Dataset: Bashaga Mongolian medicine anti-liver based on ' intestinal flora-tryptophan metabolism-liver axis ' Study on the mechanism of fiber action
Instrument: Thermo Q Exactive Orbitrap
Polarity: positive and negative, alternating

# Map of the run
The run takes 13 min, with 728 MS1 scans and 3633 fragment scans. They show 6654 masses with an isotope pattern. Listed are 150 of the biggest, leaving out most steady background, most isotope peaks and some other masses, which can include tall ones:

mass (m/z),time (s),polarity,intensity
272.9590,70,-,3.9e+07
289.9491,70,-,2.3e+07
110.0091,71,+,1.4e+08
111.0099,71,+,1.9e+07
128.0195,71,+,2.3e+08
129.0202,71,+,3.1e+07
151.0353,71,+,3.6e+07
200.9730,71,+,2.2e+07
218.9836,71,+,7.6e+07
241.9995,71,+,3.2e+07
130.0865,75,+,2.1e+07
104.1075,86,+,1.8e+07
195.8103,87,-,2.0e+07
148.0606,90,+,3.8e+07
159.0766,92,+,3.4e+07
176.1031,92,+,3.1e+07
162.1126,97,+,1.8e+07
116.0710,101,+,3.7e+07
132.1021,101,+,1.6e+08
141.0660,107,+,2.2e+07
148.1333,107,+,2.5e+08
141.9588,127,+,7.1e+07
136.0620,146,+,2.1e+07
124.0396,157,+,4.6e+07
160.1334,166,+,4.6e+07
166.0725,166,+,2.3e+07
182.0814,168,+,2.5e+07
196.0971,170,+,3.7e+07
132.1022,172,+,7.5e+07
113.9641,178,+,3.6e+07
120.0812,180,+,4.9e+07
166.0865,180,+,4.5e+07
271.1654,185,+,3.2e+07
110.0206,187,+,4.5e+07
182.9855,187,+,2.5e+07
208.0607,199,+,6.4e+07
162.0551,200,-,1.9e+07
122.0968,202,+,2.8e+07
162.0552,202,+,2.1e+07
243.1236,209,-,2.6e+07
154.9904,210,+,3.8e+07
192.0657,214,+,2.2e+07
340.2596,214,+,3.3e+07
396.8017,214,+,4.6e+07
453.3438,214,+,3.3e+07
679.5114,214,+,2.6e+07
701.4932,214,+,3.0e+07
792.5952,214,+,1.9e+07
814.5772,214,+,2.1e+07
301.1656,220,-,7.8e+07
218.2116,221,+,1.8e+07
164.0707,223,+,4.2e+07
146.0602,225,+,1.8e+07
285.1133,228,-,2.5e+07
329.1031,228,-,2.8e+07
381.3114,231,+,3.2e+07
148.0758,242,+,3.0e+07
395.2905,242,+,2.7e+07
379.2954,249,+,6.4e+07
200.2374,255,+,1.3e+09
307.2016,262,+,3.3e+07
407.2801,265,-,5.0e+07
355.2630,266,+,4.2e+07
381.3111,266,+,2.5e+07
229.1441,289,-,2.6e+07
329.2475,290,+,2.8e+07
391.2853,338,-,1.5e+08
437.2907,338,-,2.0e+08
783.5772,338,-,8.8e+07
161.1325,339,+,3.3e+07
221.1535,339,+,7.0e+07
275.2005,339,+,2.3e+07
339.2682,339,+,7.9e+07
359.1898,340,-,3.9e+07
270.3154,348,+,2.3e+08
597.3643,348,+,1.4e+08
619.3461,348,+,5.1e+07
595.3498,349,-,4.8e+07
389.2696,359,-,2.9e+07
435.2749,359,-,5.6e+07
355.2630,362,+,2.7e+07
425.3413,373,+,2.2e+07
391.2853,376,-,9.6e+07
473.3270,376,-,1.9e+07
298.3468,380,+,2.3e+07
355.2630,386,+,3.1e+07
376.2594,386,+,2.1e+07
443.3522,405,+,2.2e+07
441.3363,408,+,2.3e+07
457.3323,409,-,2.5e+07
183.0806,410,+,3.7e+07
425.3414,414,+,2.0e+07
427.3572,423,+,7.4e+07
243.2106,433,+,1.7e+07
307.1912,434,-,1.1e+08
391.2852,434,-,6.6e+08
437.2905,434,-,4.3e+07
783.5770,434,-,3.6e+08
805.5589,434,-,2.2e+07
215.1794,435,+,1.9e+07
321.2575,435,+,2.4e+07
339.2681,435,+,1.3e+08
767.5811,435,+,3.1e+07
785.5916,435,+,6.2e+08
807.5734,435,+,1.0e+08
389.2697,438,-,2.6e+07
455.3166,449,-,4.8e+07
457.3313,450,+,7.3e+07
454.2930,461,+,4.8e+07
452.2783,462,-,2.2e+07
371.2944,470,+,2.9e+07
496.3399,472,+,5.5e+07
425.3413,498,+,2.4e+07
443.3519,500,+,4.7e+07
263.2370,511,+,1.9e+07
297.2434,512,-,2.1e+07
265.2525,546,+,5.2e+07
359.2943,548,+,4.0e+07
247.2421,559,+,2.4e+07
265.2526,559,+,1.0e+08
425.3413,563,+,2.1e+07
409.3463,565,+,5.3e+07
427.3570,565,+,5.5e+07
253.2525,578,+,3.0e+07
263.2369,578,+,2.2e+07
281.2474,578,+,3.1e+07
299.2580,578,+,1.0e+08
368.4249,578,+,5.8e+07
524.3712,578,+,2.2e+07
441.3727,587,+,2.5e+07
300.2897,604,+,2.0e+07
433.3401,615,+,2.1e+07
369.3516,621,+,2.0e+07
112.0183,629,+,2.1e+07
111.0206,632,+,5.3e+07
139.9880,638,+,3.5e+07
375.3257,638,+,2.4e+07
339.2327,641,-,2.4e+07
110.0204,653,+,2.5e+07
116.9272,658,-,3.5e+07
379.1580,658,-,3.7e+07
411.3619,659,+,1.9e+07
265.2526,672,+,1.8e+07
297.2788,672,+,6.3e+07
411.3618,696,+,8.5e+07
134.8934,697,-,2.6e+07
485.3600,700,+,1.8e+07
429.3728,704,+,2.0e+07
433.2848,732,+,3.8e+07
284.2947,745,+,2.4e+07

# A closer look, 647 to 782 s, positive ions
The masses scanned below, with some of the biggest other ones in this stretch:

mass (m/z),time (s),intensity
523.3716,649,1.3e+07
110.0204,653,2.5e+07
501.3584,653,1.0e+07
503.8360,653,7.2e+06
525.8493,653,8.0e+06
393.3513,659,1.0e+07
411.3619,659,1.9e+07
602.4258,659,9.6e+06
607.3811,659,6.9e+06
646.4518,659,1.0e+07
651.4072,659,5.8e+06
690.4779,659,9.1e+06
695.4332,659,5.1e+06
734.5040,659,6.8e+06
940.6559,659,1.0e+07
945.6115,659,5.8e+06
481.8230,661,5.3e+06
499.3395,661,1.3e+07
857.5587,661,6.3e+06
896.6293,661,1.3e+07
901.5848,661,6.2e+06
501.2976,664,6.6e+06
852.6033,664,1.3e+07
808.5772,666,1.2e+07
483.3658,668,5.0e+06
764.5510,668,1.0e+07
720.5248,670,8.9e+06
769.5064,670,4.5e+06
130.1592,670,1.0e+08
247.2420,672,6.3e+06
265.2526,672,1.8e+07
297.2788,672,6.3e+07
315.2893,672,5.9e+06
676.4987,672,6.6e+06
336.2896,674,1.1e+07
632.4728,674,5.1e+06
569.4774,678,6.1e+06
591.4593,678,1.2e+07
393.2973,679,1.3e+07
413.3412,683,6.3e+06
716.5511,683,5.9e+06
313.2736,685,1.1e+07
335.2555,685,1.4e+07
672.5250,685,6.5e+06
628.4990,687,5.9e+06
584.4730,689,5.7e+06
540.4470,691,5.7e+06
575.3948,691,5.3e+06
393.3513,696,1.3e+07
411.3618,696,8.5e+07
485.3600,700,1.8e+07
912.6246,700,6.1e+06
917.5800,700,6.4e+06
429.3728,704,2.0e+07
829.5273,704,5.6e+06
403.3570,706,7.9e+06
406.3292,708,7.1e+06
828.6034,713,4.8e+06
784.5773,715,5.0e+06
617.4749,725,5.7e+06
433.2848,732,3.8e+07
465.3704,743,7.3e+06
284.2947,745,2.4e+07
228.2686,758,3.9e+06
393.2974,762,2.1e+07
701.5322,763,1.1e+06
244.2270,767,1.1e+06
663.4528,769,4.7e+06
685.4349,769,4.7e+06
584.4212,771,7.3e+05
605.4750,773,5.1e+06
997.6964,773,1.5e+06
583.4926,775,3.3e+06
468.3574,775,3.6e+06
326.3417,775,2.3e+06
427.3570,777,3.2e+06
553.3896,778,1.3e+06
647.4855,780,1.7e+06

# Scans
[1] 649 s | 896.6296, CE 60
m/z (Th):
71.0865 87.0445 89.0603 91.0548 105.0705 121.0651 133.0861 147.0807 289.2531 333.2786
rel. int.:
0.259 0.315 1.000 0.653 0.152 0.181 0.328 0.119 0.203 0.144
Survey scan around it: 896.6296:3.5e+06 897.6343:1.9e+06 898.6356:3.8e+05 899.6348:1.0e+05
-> Small ions: 147.0807 C10H11O+, 133.0861 C6H13O3+, 121.0651 C8H9O+, 105.0705 C8H9+, 91.0548 C7H7+, 89.0603 C4H9O2+, 87.0445 C4H7O2+.

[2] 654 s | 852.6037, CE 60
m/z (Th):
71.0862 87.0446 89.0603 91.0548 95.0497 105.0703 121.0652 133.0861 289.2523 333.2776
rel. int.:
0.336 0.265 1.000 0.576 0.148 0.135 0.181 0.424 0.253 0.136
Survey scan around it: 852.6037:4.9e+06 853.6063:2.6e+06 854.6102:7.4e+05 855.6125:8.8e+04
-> Ion formula probably C44H86NO14+.
Structure candidates for C44H82O14 [M+NH4]+, most likely first: 0.19 CCCCCCCCCCCCc1ccc(OCCOCCOCCOCCOCCOCCOCCOCCOCCOCCOCCOCCOCCO)cc1 (in silico); 0.81 not listed
Annotated peaks: 133.0861 = C6H13O3+; 121.0652 = C8H9O+; 105.0703 = C8H9+; 95.0497 = C6H7O+; 91.0548 = C7H7+; 89.0603 = C4H9O2+; 87.0446 = C4H7O2+; 71.0862 = C5H11+

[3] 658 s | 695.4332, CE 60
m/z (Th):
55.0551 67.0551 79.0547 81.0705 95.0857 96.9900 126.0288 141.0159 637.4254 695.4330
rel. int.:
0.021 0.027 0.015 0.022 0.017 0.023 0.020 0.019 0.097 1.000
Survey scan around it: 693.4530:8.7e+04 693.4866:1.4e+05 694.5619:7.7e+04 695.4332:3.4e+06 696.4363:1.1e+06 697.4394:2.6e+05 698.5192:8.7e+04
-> Small ions: 95.0857 C7H11+, 81.0705 C6H9+, 79.0547 C6H7+.

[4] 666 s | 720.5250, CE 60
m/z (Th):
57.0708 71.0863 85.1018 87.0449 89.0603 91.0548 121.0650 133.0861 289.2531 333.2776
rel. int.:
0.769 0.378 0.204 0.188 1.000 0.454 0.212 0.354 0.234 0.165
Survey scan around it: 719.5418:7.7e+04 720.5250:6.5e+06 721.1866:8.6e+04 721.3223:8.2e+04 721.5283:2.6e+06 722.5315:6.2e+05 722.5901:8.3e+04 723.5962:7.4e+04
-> C38H74NO11+; most likely C38H70O11 as [M+NH4]+. No structure assigned.
Structure candidates for C38H70O11 [M+NH4]+, most likely first: 0.17 CCCCCCCCCCCCc1ccc(OCCOCCOCCOCCOCCOCCOCCOCCOCCOCCO)cc1 (in silico); 0.83 not listed
Annotated peaks: 289.2531 = C20H33O+; 121.0650 = C8H9O+; 91.0548 = C7H7+; 87.0449 = C4H7O2+; 85.1018 = C6H13+; 71.0863 = C5H11+; 57.0708 = C4H9+

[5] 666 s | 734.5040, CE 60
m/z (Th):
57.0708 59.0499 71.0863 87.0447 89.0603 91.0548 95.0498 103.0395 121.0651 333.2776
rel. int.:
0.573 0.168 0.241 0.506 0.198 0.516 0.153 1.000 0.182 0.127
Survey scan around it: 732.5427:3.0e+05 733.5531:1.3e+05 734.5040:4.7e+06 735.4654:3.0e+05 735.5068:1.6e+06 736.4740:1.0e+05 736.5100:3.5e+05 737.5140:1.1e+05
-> C38H72NO12+; most likely C38H68O12 as [M+NH4]+. No structure assigned.
Structure candidates for C38H68O12 [M+NH4]+, most likely first: 0.19 CCCCCCCCCCCCc1ccc(OCCOCCOCCOCCOCCOCCOCCOCCOCCOCC(=O)O)cc1 (in silico); 0.81 not listed
Annotated peaks: 121.0651 = C8H9O+; 103.0395 = C4H7O3+; 95.0498 = C6H7O+; 91.0548 = C7H7+; 89.0603 = C4H9O2+; 87.0447 = C4H7O2+; 71.0863 = C5H11+; 59.0499 = C3H7O+; 57.0708 = C4H9+

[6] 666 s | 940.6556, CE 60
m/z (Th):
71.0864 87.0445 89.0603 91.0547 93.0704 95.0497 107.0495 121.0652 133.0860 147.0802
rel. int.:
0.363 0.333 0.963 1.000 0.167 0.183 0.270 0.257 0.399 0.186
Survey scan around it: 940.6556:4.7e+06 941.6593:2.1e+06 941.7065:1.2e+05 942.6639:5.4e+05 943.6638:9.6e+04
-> Small ions: 121.0652 C8H9O+, 107.0495 C7H7O+, 95.0497 C6H7O+, 93.0704 C7H9+, 91.0547 C7H7+, 89.0603 C4H9O2+, 87.0445 C4H7O2+.

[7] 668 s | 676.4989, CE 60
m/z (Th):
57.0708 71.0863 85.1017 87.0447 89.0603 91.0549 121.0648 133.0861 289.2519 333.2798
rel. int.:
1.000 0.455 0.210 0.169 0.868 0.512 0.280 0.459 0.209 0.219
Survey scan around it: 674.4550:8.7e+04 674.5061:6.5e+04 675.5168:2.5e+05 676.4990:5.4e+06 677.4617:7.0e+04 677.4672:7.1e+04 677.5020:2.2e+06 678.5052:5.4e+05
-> [M+NH4]+ of C36H66O10; a weak lead is CCCCCCCCCCCCc1ccc(OCCOCCOCCOCCOCCOCCOCCOCCOCCO)cc1 or something close to it. Class: Phenol ethers.
Structure candidates for C36H66O10 [M+NH4]+, most likely first: 0.31 CCCCCCCCCCCCc1ccc(OCCOCCOCCOCCOCCOCCOCCOCCOCCO)cc1; 0.69 not listed
Annotated peaks: 333.2798 = C22H37O2+; 121.0648 = C8H9O+; 91.0549 = C7H7+; 87.0447 = C4H7O2+; 85.1017 = C6H13+; 71.0863 = C5H11+; 57.0708 = C4H9+

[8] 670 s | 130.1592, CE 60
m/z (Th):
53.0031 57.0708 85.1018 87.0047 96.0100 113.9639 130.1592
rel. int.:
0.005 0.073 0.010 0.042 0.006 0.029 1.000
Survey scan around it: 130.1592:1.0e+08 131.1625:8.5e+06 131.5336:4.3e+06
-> Ion formula probably C8H20N+.
Annotated peaks: 130.1592 = precursor; 85.1018 = C6H13+ (loss of C2H7N); 57.0708 = C4H9+ (loss of C4H11N)

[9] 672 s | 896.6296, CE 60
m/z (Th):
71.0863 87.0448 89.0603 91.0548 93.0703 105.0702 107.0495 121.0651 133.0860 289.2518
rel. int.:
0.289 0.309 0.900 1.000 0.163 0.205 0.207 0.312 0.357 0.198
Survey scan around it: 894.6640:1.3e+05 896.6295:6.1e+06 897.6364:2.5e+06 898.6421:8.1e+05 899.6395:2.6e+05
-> Small ions: 121.0651 C8H9O+, 107.0495 C7H7O+, 105.0702 C8H9+, 93.0703 C7H9+, 91.0548 C7H7+, 89.0603 C4H9O2+, 87.0448 C4H7O2+, 71.0863 C5H11+.

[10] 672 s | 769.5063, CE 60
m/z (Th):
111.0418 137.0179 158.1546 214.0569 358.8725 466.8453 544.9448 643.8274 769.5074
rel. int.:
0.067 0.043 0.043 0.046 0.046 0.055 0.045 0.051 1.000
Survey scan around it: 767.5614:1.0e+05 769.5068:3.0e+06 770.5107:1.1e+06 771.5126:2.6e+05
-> Ion formula probably C40H74NaO12+. Another ion of the same compound would help confirm this.

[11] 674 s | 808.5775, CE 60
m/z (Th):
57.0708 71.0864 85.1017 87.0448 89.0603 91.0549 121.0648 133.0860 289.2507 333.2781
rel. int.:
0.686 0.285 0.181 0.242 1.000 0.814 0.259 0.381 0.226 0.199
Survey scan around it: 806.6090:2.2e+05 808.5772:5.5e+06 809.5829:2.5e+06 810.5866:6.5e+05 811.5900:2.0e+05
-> C42H82NO13+; most likely C42H78O13 as [M+NH4]+. No structure assigned.
Structure candidates for C42H78O13 [M+NH4]+, most likely first: 0.15 CCCCCCCCCCCCc1ccc(OCCOCCOCCOCCOCCOCCOCCOCCOCCOCCOCCOCCO)cc1 (in silico); 0.08 CC(C)CCCCC(CC(C)C)c1ccc(OCCOCCOCCOCCOCCOCCOCCOCCOCCOCCOCCOCCO)cc1; 0.77 not listed
Annotated peaks: 133.0860 = C6H13O3+; 121.0648 = C8H9O+; 91.0549 = C7H7+; 89.0603 = C4H9O2+; 87.0448 = C4H7O2+; 85.1017 = C6H13+; 71.0864 = C5H11+; 57.0708 = C4H9+

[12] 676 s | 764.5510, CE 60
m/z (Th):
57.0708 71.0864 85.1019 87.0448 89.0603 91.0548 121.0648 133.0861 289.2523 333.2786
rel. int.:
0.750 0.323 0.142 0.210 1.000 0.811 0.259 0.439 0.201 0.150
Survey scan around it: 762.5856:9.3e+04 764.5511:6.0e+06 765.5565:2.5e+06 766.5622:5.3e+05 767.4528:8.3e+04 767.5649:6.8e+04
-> C40H78NO12+; most likely C40H74O12 as [M+NH4]+. No structure assigned.
Structure candidates for C40H74O12 [M+NH4]+, most likely first: 0.15 CCCCCCCCCCCCc1ccc(OCCOCCOCCOCCOCCOCCOCCOCCOCCOCCOCCO)cc1 (in silico); 0.85 not listed
Annotated peaks: 133.0861 = C6H13O3+; 121.0648 = C8H9O+; 91.0548 = C7H7+; 89.0603 = C4H9O2+; 87.0448 = C4H7O2+; 85.1019 = C6H13+; 71.0864 = C5H11+; 57.0708 = C4H9+

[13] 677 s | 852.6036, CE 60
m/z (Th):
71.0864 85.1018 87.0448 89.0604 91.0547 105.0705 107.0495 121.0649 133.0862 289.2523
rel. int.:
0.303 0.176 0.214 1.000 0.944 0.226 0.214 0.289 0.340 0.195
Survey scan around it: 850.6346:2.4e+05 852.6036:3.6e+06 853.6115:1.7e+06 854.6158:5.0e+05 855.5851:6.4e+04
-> Ion formula probably C44H86NO14+.
Structure candidates for C44H82O14 [M+NH4]+, most likely first: 0.19 CCCCCCCCCCCCc1ccc(OCCOCCOCCOCCOCCOCCOCCOCCOCCOCCOCCOCCOCCO)cc1 (in silico); 0.81 not listed
Annotated peaks: 133.0862 = C6H13O3+; 121.0649 = C8H9O+; 107.0495 = C7H7O+; 105.0705 = C8H9+; 91.0547 = C7H7+; 89.0604 = C4H9O2+; 87.0448 = C4H7O2+; 85.1018 = C6H13+; 71.0864 = C5H11+

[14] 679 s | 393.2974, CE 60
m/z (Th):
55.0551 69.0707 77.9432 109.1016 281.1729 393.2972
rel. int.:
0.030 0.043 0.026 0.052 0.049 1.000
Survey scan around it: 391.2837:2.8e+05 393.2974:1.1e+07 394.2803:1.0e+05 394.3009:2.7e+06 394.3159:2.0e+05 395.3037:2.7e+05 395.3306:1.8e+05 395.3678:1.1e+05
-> Ion formula probably C22H42NaO4+.
Structure candidates for C22H42O4 [M+Na]+, most likely first: 0.38 Di(2-ethylhexyl) adipate, CCCCC(CC)COC(=O)CCCCC(=O)OCC(CC)CCCC; 0.07 diethyl octadecanedioate, CCOC(=O)CCCCCCCCCCCCCCCCC(=O)OCC; 0.05 10-acetyloxyoctadecyl acetate, CCCCCCCCC(CCCCCCCCCOC(C)=O)OC(C)=O; 0.50 not listed
Annotated peaks: 393.2972 = precursor; 281.1729 = C14H26NaO4+ (loss of C8H16); 109.1016 = C8H13+; 69.0707 = C5H9+; 55.0551 = C4H7+

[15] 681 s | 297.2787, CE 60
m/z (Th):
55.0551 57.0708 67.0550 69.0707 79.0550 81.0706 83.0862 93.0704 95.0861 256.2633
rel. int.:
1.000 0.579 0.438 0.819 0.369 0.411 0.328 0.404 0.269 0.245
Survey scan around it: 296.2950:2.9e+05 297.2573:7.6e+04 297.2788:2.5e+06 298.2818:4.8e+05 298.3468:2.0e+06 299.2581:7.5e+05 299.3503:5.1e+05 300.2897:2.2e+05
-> Tentatively the lipid FA 18:1 methyl ester (C19H36O2, [M+H]+).
Annotated peaks: 95.0861 = C7H11+; 93.0704 = C7H9+; 83.0862 = C6H11+; 81.0706 = C6H9+; 79.0550 = C6H7+; 69.0707 = C5H9+; 67.0550 = C5H7+; 57.0708 = C4H9+; 55.0551 = C4H7+

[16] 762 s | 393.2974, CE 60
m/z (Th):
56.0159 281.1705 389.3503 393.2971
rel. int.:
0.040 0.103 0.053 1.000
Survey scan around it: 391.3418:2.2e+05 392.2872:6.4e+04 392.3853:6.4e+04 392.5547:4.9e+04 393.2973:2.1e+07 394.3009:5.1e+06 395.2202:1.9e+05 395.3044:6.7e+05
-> Ion formula probably C22H42NaO4+. A better scan would help confirm this.

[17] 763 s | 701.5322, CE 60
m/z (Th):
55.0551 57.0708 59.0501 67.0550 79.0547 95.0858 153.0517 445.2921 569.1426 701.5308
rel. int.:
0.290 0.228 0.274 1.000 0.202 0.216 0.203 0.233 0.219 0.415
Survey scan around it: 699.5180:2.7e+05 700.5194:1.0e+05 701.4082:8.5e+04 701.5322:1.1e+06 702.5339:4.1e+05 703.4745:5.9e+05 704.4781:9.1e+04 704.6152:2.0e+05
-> Small ions: 95.0858 C7H11+, 79.0547 C6H7+, 67.0550 C5H7+.

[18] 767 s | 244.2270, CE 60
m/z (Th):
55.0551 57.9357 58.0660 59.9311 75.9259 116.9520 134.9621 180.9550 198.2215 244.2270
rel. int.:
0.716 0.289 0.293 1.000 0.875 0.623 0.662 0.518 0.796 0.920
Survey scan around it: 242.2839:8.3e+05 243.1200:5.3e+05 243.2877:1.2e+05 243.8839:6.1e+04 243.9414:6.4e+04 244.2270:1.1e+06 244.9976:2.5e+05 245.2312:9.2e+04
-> C14H30NO2+; most likely C14H29NO2 as [M+H]+. No structure assigned. Some main peaks are unassigned, so the spectrum may be mixed.

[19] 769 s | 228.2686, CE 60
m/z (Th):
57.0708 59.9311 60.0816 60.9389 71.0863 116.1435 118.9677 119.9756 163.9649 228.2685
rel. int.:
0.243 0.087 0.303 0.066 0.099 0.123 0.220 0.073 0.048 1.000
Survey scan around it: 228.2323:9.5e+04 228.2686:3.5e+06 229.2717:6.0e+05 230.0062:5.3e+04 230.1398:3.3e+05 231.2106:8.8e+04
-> Ion formula probably C15H34N+. Class: Organonitrogen compounds.
Annotated peaks: 228.2685 = precursor; 116.1435 = C7H18N+ (loss of C8H16); 71.0863 = C5H11+ (loss of C10H23N); 60.0816 = C3H10N+ (loss of C12H24); 57.0708 = C4H9+ (loss of C11H25N)

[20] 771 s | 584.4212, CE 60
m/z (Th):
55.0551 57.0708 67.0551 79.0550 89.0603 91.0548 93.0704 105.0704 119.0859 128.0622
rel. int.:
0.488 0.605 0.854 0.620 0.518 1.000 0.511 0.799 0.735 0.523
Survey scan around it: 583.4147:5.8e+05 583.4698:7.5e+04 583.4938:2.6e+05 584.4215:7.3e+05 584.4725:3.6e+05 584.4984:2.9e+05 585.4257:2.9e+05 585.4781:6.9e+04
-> Small ions: 119.0859 C9H11+, 105.0704 C8H9+, 93.0704 C7H9+, 91.0548 C7H7+, 89.0603 C4H9O2+, 79.0550 C6H7+.

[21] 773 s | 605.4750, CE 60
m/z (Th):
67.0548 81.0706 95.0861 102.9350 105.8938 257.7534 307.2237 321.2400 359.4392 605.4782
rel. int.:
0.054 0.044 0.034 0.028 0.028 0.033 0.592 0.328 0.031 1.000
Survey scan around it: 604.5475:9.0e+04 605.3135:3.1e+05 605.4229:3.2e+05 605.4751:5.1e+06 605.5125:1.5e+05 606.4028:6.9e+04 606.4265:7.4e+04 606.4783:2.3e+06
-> Small ions: 95.0861 C7H11+, 81.0706 C6H9+, 67.0548 C5H7+.

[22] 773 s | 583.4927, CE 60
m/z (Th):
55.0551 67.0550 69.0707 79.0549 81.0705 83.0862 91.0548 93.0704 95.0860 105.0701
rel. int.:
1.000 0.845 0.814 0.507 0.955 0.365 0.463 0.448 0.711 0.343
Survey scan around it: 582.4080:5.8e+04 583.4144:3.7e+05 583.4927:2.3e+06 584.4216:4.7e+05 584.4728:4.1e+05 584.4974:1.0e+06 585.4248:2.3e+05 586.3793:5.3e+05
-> Small ions: 105.0701 C8H9+, 95.0860 C7H11+, 93.0704 C7H9+, 91.0548 C7H7+, 83.0862 C6H11+, 81.0705 C6H9+, 79.0549 C6H7+, 69.0707 C5H9+, 67.0550 C5H7+.

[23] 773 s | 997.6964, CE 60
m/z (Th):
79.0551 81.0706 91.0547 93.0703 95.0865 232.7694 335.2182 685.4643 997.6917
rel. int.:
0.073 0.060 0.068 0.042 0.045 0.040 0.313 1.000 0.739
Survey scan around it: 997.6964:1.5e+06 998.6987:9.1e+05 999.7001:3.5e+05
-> Small ions: 91.0547 C7H7+, 81.0706 C6H9+, 79.0551 C6H7+.

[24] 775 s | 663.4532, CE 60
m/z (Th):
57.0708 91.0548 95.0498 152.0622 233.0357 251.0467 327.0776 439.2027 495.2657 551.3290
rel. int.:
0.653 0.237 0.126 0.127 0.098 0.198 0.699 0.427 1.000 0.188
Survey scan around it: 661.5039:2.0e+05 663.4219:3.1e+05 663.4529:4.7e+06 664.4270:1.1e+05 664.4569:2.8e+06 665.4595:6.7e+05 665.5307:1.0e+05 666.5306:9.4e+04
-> Small ions: 95.0498 C6H7O+, 91.0548 C7H7+.

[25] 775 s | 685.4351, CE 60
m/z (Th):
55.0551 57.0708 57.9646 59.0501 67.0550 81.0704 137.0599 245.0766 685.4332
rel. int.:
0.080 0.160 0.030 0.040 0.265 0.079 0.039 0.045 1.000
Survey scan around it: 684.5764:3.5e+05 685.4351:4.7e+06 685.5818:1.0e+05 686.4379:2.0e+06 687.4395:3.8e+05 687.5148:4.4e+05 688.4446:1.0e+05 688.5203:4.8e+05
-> Small ions: 81.0704 C6H9+, 67.0550 C5H7+.

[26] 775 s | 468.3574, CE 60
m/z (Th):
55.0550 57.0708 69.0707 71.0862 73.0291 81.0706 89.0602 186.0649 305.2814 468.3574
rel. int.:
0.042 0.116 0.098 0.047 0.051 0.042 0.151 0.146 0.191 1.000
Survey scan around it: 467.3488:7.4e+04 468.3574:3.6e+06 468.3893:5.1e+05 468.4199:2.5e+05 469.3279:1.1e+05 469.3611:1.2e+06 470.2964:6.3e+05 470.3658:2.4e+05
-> Small ions: 89.0602 C4H9O2+, 81.0706 C6H9+, 73.0291 C3H5O2+, 71.0862 C5H11+, 69.0707 C5H9+.

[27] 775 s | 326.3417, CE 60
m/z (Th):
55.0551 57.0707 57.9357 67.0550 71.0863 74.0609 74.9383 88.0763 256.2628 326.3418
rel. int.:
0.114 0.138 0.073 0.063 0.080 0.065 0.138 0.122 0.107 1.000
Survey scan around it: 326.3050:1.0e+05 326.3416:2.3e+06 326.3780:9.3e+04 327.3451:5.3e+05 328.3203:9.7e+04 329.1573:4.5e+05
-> Ion formula C21H44NO+; adduct and structure open.
Annotated peaks: 326.3418 = precursor; 88.0763 = C4H10NO+; 74.0609 = C3H8NO+; 71.0863 = C5H11+; 67.0550 = C5H7+; 57.0707 = C4H9+; 55.0551 = C4H7+

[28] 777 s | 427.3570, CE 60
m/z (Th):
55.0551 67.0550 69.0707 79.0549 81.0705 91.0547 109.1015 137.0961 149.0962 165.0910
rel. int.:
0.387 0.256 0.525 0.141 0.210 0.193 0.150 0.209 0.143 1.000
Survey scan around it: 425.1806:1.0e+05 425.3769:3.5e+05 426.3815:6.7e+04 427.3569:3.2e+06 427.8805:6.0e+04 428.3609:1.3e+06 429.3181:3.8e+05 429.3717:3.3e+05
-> [M+H]+ of C29H46O2; a weak lead is CC(C)=CCCC(C)=CCCC(C)CCCC1(C)CCc2c(C)c(O)c(C)c(C)c2O1 or something close to it.
Structure candidates for C29H46O2 [M+H]+, most likely first: 0.32 CC(C)=CCCC(C)=CCCC(C)CCCC1(C)CCc2c(C)c(O)c(C)c(C)c2O1; 0.68 not listed
Annotated peaks: 165.0910 = C10H13O2+; 149.0962 = C10H13O+; 137.0961 = C9H13O+; 109.1015 = C8H13+; 91.0547 = C7H7+; 81.0705 = C6H9+; 79.0549 = C6H7+; 69.0707 = C5H9+; 67.0550 = C5H7+; 55.0551 = C4H7+

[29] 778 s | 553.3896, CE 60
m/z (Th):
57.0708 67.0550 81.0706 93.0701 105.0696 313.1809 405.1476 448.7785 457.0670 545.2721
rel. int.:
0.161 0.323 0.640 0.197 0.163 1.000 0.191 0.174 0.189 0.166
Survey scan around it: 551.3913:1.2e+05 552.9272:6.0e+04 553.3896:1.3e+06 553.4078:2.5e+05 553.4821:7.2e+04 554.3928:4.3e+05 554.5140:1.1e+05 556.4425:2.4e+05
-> Small ions: 93.0701 C7H9+, 81.0706 C6H9+, 67.0550 C5H7+.

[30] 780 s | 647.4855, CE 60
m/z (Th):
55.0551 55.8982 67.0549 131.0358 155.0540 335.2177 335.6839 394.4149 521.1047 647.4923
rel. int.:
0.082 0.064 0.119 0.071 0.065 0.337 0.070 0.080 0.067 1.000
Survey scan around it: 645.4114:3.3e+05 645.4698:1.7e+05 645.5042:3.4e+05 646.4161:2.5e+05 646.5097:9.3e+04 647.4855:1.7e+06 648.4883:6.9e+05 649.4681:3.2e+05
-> Small ions: 67.0549 C5H7+.

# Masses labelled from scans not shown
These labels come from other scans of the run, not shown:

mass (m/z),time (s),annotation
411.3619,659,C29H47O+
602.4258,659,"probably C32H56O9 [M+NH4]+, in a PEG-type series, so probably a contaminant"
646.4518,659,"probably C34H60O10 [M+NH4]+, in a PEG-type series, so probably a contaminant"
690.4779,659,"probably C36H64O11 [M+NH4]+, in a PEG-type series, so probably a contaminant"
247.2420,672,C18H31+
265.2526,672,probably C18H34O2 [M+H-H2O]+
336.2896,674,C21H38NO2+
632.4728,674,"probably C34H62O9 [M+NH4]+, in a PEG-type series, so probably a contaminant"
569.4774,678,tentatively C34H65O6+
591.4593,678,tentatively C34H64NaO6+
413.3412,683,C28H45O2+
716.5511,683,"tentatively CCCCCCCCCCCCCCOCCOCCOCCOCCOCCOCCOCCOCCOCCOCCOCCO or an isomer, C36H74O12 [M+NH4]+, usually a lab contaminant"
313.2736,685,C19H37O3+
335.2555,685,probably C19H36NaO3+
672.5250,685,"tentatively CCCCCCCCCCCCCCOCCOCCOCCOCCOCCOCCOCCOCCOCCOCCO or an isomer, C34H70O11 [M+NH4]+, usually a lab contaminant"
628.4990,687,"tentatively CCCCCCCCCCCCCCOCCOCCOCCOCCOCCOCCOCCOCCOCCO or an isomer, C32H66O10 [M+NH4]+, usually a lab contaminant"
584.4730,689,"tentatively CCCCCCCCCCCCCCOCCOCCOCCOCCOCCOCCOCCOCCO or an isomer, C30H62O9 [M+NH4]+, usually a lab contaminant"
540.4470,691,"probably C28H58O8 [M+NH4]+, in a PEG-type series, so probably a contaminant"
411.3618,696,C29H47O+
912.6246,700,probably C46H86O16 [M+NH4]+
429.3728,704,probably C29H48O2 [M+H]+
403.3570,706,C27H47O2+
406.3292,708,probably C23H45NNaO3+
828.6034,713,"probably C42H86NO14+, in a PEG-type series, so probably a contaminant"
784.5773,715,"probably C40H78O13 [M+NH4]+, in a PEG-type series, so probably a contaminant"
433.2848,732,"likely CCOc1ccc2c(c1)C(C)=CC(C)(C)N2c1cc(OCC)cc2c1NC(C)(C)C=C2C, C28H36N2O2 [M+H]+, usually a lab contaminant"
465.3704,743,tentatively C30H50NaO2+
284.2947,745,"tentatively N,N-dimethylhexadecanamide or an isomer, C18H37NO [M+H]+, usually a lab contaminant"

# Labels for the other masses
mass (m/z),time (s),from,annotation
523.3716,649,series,"probably a PEG-type polymer or detergent, in a series with steps of C2H4O"
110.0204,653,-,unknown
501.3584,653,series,"probably a PEG-type polymer or detergent, in a series with steps of C2H4O"
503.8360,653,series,"probably a PEG-type polymer or detergent, in a series with steps of C2H4O"
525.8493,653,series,"probably a PEG-type polymer or detergent, in a series with steps of C2H4O"
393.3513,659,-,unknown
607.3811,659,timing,"probably [M+Na]+ of the molecule that gives 602.4258 (C32H56O9), in a PEG-type series, so probably a contaminant"
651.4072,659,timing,"probably [M+Na]+ of the molecule that gives 646.4518 (C34H60O10), in a PEG-type series, so probably a contaminant"
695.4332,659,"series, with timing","probably [M+Na]+ of the molecule that gives 690.4779 (C36H64O11), in a PEG-type series, so probably a contaminant"
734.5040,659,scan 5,"probably C38H68O12 [M+NH4]+, in a PEG-type series, so probably a contaminant"
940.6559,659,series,"probably a PEG-type polymer or detergent, in a series with steps of C2H4O"
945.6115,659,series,"probably a PEG-type polymer or detergent, in a series with steps of C2H4O"
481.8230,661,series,"probably a PEG-type polymer or detergent, in a series with steps of C2H4O"
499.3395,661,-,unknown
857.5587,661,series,"probably a PEG-type polymer or detergent, in a series with steps of C2H4O"
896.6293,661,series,"probably a PEG-type polymer or detergent, in a series with steps of C2H4O"
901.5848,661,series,"probably a PEG-type polymer or detergent, in a series with steps of C2H4O"
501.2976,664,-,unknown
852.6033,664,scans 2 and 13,"tentatively C44H86NO14+, in a PEG-type series, so probably a contaminant"
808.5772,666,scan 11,"probably C42H78O13 [M+NH4]+, in a PEG-type series, so probably a contaminant"
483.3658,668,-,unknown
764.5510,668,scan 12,"probably C40H74O12 [M+NH4]+, in a PEG-type series, so probably a contaminant"
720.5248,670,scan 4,"probably C38H70O11 [M+NH4]+, in a PEG-type series, so probably a contaminant"
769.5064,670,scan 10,"tentatively C40H74NaO12+, in a PEG-type series, so probably a contaminant"
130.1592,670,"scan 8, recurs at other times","tentatively C8H20N+ (perhaps background, or a peak's tail)"
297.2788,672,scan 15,"tentatively FA 18:1 methyl ester, C19H36O2 [M+H]+"
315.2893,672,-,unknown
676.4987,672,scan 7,"tentatively CCCCCCCCCCCCc1ccc(OCCOCCOCCOCCOCCOCCOCCOCCOCCO)cc1 or an isomer, C36H66O10 [M+NH4]+, usually a lab contaminant"
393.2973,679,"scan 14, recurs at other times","tentatively C22H42NaO4+ (perhaps background, or a peak's tail)"
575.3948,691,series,"probably a PEG-type polymer or detergent, in a series with steps of C2H4O"
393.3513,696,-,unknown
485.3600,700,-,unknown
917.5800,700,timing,probably [M+Na]+ of the molecule that gives 912.6246 (C46H86O16)
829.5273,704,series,"probably a PEG-type polymer or detergent, in a series with steps of C2H4O"
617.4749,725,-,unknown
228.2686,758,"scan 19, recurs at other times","tentatively C15H34N+ (perhaps background, or a peak's tail)"
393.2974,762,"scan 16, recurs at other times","tentatively C22H42NaO4+ (perhaps background, or a peak's tail)"
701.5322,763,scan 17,unknown
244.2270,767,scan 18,probably C14H29NO2 [M+H]+ (the spectrum may be mixed)
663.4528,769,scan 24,unknown
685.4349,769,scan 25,unknown
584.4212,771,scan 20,unknown
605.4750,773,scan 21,unknown
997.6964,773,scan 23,unknown
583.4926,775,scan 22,unknown
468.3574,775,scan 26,unknown
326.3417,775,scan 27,C21H44NO+
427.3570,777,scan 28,"tentatively CC(C)=CCCC(C)=CCCC(C)CCCC1(C)CCc2c(C)c(O)c(C)c(C)c2O1 or an isomer, C29H46O2 [M+H]+"
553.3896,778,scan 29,unknown
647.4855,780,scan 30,unknown

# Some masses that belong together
- At 659 s, 2 masses probably come from one molecule, C34H60O10, in a PEG-type series, so probably a contaminant: 646.4518 [M+NH4]+ and 651.4072 [M+Na]+.
- At 659 s, 2 masses probably come from one molecule, C32H56O9, in a PEG-type series, so probably a contaminant: 602.4258 [M+NH4]+ and 607.3811 [M+Na]+.
- At 659 s, 2 masses probably come from one molecule, C36H64O11, in a PEG-type series, so probably a contaminant: 690.4779 [M+NH4]+ and 695.4332 [M+Na]+.
- At 700 s, 2 masses probably come from one molecule, C46H86O16: 912.6246 [M+NH4]+ and 917.5800 [M+Na]+.